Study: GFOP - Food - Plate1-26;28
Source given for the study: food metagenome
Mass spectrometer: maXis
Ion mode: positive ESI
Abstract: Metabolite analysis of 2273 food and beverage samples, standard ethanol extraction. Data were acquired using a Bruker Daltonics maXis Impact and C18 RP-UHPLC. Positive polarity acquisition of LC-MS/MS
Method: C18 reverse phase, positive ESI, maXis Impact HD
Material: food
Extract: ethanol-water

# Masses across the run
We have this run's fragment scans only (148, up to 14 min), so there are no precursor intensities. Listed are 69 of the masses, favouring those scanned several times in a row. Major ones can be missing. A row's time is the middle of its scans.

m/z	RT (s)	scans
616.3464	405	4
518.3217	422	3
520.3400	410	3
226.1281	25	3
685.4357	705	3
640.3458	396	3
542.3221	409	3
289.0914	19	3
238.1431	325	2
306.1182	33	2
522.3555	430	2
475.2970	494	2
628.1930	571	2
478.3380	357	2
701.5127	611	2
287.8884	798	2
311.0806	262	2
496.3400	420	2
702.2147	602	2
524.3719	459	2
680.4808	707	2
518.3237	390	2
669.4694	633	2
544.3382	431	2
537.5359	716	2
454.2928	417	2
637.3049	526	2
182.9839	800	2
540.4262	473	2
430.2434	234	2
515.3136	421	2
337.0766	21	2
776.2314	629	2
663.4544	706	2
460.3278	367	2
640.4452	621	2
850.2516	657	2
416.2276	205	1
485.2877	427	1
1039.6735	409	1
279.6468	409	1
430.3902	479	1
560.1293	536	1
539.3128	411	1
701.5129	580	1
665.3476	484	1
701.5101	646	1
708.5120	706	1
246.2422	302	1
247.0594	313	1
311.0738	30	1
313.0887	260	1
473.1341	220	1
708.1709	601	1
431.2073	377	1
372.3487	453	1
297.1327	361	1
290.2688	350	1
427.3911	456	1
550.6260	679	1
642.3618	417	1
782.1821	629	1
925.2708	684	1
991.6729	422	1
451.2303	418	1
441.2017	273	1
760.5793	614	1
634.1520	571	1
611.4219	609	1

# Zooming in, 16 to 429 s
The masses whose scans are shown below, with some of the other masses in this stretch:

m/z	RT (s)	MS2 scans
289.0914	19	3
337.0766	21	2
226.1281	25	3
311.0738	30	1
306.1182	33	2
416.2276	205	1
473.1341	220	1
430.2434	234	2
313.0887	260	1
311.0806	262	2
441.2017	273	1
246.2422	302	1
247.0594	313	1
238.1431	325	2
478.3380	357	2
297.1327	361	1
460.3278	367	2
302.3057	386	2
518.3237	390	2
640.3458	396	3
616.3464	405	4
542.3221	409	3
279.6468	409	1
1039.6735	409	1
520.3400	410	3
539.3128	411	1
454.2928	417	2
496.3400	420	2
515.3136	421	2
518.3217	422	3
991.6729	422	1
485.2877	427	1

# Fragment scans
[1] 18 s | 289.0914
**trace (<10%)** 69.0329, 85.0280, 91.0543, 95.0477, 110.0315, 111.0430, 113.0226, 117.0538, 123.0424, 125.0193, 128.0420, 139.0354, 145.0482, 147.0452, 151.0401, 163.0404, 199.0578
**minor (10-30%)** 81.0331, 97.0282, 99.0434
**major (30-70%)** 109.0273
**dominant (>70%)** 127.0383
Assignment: Composition C12H17O8+; not identified further.
Assigned peaks: 127.0383 = C6H7O3+ | 109.0273 = C6H5O2+ | 99.0434 = C5H7O2+ | 97.0282 = C5H5O2+ | 85.0280 = C4H5O2+ | 81.0331 = C5H5O+

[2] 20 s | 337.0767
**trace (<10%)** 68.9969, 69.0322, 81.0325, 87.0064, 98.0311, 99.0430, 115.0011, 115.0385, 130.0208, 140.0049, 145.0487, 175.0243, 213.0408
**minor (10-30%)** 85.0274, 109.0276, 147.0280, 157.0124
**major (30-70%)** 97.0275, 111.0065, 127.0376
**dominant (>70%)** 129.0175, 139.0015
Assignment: Composition C12H17O11+; not identified further.
Assigned peaks: 157.0124 = C6H5O5+ | 147.0280 = C5H7O5+ | 145.0487 = C6H9O4+ | 129.0175 = C5H5O4+ | 127.0376 = C6H7O3+ | 115.0011 = C4H3O4+ | 111.0065 = C5H3O3+ | 109.0276 = C6H5O2+ | 99.0430 = C5H7O2+ | 97.0275 = C5H5O2+ | 85.0274 = C4H5O2+ | 81.0325 = C5H5O+ | 68.9969 = C3HO2+

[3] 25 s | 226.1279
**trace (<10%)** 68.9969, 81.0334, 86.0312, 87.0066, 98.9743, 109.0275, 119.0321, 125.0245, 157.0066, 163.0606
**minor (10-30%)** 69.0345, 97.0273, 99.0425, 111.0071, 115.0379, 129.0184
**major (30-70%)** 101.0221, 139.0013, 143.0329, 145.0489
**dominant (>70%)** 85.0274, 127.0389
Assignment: Likely formula C8H16O6 ([M+NH4]+, ion C8H20NO6+). Class: Organooxygen compounds.
Assigned peaks: 145.0489 = C6H9O4+ | 127.0389 = C6H7O3+ | 119.0321 = C4H7O4+ | 115.0379 = C5H7O3+ | 111.0071 = C5H3O3+ | 109.0275 = C6H5O2+ | 101.0221 = C4H5O3+ | 99.0425 = C5H7O2+ | 97.0273 = C5H5O2+ | 85.0274 = C4H5O2+ | 81.0334 = C5H5O+ | 68.9969 = C3HO2+
Candidates for C8H16O6 [M+NH4]+, with the chance of each: Eleutheroside C, CCOC1OC(CO)C(O)C(O)C1O (45%) | Ethyl beta-d-galactofuranoside, CCOC1OC(C(O)CO)C(O)C1O (13%) | none of these (42%)

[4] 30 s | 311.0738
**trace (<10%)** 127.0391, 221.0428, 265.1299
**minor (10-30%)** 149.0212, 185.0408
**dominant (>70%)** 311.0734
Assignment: Likely formula C12H16O8 ([M+Na]+, ion C12H16NaO8+). Class: Organooxygen compounds.
Assigned peaks: 311.0734 = C12H16NaO8+ precursor | 221.0428 = C11H9O5+ | 185.0408 = C6H10NaO5+ | 127.0391 = C6H7O3+
Candidates for C12H16O8 [M+Na]+, with the chance of each: Cc1occc(=O)c1OC1OC(CO)C(O)C(O)C1O (6%) | Glucosylisomaltol, CC(=O)c1occc1OC1OC(CO)C(O)C(O)C1O (6%) | none of these (88%)

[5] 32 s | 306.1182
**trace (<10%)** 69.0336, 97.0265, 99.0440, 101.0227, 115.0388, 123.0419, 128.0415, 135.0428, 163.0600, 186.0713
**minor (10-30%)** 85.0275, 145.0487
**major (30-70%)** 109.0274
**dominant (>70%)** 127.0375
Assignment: Comes out with scan 4, and together they fit one molecule, C12H16O8, as [M+Na]+ there and [M+NH4]+ here. That would make the ion C12H20NO8+.
Assigned peaks: 145.0487 = C6H9O4+ | 135.0428 = C8H7O2+ | 127.0375 = C6H7O3+ | 115.0388 = C5H7O3+ | 109.0274 = C6H5O2+ | 101.0227 = C4H5O3+ | 99.0440 = C5H7O2+ | 85.0275 = C4H5O2+ | 69.0336 = C4H5O+
Candidates for C12H16O8 [M+NH4]+, with the chance of each: O=Cc1ccc(COC2OC(CO)C(O)C(O)C2O)o1 (23%) | OCc1ccc(C2OCC3OC(O)C(O)C(O)C3O2)o1 (in silico) (8%) | none of these (69%)

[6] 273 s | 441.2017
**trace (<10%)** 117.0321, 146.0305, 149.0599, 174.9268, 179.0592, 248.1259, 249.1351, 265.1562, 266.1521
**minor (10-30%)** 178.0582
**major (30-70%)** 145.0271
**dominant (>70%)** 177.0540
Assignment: [M+H]+, C24H28N2O6, COc1cc(C=CC(=O)NCCCCNC(=O)C=Cc2ccc(O)c(OC)c2)ccc1O, Diferuloyl putrescine [level 2]. (Phenols).
Assigned peaks: 266.1521 = C18H20NO+ | 265.1562 = C19H21O+ | 248.1259 = C14H18NO3+ (*CCCCNC(=O)C=Cc1ccc(O)c(OC)c1) | 177.0540 = C10H9O3+ feruloyl acylium | 145.0271 = C9H5O2+ | 117.0321 = C8H5O+

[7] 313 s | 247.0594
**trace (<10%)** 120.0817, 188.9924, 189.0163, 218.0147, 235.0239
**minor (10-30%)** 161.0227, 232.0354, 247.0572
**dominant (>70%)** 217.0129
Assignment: Isopimpinellin, C13H10O5, [M+H]+, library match (level 2). SMILES COc1c2ccoc2c(OC)c2oc(=O)ccc12. (Phenylpropanoids and polyketides / Coumarins and derivatives).
Assigned peaks: 247.0572 = C13H11O5+ precursor | 232.0354 = C12H8O5+• | 161.0227 = C9H5O3+ loss of C4H6O2

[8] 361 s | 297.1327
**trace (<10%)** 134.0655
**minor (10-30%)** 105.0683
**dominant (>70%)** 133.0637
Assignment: Likely formula C15H20O6 ([M+H]+, ion C15H21O6+).
Assigned peaks: 133.0637 = C9H9O+ | 105.0683 = C8H9+

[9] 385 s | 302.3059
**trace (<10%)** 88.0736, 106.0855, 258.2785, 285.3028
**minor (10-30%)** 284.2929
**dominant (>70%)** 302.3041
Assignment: Composition C18H40NO2+; not identified further.
Assigned peaks: 302.3041 = C18H40NO2+ precursor | 284.2929 = C18H38NO+ loss of H2O | 258.2785 = C16H36NO+ loss of C2H4O

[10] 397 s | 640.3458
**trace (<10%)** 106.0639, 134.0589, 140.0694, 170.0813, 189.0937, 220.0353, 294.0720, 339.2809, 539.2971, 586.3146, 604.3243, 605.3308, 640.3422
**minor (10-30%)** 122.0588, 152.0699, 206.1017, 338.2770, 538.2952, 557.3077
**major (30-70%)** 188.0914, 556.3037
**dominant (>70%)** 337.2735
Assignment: Likely formula C29H54NO12P ([M+H]+, ion C29H55NO12P+). Class: Glycerophospholipids.
Assigned peaks: 640.3422 = C29H55NO12P+ precursor | 337.2735 = C24H35N+• | 294.0720 = C10H17NO7P+ | 220.0353 = C7H11NO5P+ | 206.1017 = C8H16NO5+ | 188.0914 = C8H14NO4+ | 152.0699 = C8H10NO2+ | 140.0694 = C7H10NO2+ | 122.0588 = C7H8NO+
Candidates for C29H54NO12P [M+H]+, with the chance of each: CCCCCC=CCC=CCCCCCCCC(=O)OCC(O)COP(=O)(O)OCCNCC1(O)OCC(O)C(O)C1O (44%) | CCCCCC=CCC=CCCCCCCCC(=O)OC(CO)COP(=O)(O)OCCNCC1(O)OCC(O)C(O)C1O (27%) | Hexosyl LPE 18:2, CCCCCC=CCC=CCCCCCCCC(=O)OC(CO)COP(=O)(O)OCCNC1OC(CO)C(O)C(O)C1O (6%) | none of these (23%)

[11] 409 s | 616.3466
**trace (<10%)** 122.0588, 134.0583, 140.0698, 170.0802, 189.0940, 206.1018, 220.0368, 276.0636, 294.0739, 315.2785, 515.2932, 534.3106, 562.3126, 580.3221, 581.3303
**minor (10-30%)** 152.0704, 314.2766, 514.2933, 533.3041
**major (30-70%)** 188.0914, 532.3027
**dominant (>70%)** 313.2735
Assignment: Likely formula C27H54NO12P ([M+H]+, ion C27H55NO12P+). Class: Glycerophospholipids.
Assigned peaks: 580.3221 = C27H51NO10P+ loss of 2 H2O | 562.3126 = C27H49NO9P+ loss of 3 H2O | 313.2735 = C22H35N+• | 206.1018 = C8H16NO5+ | 188.0914 = C8H14NO4+ | 170.0802 = C8H12NO3+ | 152.0704 = C8H10NO2+ | 140.0698 = C7H10NO2+ | 122.0588 = C7H8NO+
Candidates for C27H54NO12P [M+H]+, with the chance of each: CCCCCCCCCCCCCCCC(=O)OCC(O)COP(=O)(O)OCCNCC1(O)OCC(O)C(O)C1O (41%) | CCCCCCCCCCCCCCCC(=O)OC(CO)COP(=O)(O)OCCNCC1(O)OCC(O)C(O)C1O (13%) | none of these (46%)

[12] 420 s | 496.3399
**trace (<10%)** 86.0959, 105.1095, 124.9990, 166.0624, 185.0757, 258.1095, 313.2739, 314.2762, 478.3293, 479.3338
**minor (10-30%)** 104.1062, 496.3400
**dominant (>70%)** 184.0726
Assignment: lysophosphatidylcholine; LPC 16:0; C24H50NO7P; [M+H]+. The spectrum gives chain length, not branching or attachment site.
Assigned peaks: 496.3400 = C24H51NO7P+ precursor | 184.0726 = C5H15NO4P+ | 124.9990 = C2H6O4P+ | 104.1062 = C5H14NO+

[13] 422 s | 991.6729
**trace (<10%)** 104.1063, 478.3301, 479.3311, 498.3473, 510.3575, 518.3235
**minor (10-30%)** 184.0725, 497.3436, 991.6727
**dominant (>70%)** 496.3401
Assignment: Comes out with scan 12, and the two masses fit one molecule, C24H50NO7P, as [M+H]+ there and [2M+H]+ here. That would make the ion C48H101N2O14P2+.
Assigned peaks: 991.6727 = C48H101N2O14P2+ precursor | 496.3401 = C31H46NO4+ | 184.0725 = C5H15NO4P+ | 104.1063 = C5H14NO+

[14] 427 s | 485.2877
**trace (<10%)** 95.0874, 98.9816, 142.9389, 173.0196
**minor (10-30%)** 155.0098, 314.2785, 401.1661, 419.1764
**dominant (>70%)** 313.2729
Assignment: Lipid LPG 16:0 (C22H45O9P, [M+H]+); chains and positions are not fixed.
Assigned peaks: 313.2729 = C19H37O3+ | 173.0196 = C3H10O6P+ | 155.0098 = C3H8O5P+

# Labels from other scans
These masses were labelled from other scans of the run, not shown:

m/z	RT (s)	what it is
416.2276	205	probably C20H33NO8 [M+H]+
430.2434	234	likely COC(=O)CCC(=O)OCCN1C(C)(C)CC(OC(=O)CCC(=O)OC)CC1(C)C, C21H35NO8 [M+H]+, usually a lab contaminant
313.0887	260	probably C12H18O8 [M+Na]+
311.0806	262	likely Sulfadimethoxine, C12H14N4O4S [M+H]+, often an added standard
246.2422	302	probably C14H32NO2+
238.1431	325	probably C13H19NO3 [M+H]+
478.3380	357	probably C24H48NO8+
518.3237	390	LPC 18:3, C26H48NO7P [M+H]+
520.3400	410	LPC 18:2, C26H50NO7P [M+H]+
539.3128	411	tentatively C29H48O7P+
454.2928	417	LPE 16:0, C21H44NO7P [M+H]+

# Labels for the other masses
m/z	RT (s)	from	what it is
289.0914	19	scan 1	C12H17O8+
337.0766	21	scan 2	C12H17O11+
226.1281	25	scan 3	probably C8H16O6 [M+NH4]+
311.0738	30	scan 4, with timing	probably [M+Na]+ of the molecule that gives 306.1182 (C12H16O8)
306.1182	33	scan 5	probably C12H16O8 [M+NH4]+
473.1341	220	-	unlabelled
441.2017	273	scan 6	putatively Diferuloyl putrescine, C24H28N2O6 [M+H]+
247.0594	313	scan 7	putatively Isopimpinellin, C13H10O5 [M+H]+
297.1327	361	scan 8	probably C15H20O6 [M+H]+
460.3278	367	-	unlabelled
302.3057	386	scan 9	C18H40NO2+
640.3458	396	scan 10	probably C29H54NO12P [M+H]+
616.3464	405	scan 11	probably C27H54NO12P [M+H]+
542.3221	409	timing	probably [M+Na]+ of the molecule that gives 520.3400 (LPC 18:2)
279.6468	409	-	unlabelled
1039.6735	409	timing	probably [2M+H]+ of the molecule that gives 520.3400 (LPC 18:2)
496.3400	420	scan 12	LPC 16:0, C24H50NO7P [M+H]+
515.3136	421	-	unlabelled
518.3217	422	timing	probably [M+Na]+ of the molecule that gives 496.3400 (LPC 16:0)
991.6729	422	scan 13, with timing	probably [2M+H]+ of the molecule that gives 496.3400 (LPC 16:0)
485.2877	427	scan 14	LPG 16:0, C22H45O9P [M+H]+

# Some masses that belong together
- At 33 s, 2 masses probably come from one molecule, C12H16O8: 306.1182 [M+NH4]+ and 311.0738 [M+Na]+.
- At 410 s, 3 masses probably come from one molecule, LPC 18:2 (C26H50NO7P): 520.3400 [M+H]+, 542.3221 [M+Na]+ and 1039.6735 [2M+H]+.
- At 420 s, 3 masses probably come from one molecule, LPC 16:0 (C24H50NO7P): 496.3400 [M+H]+, 518.3217 [M+Na]+ and 991.6729 [2M+H]+.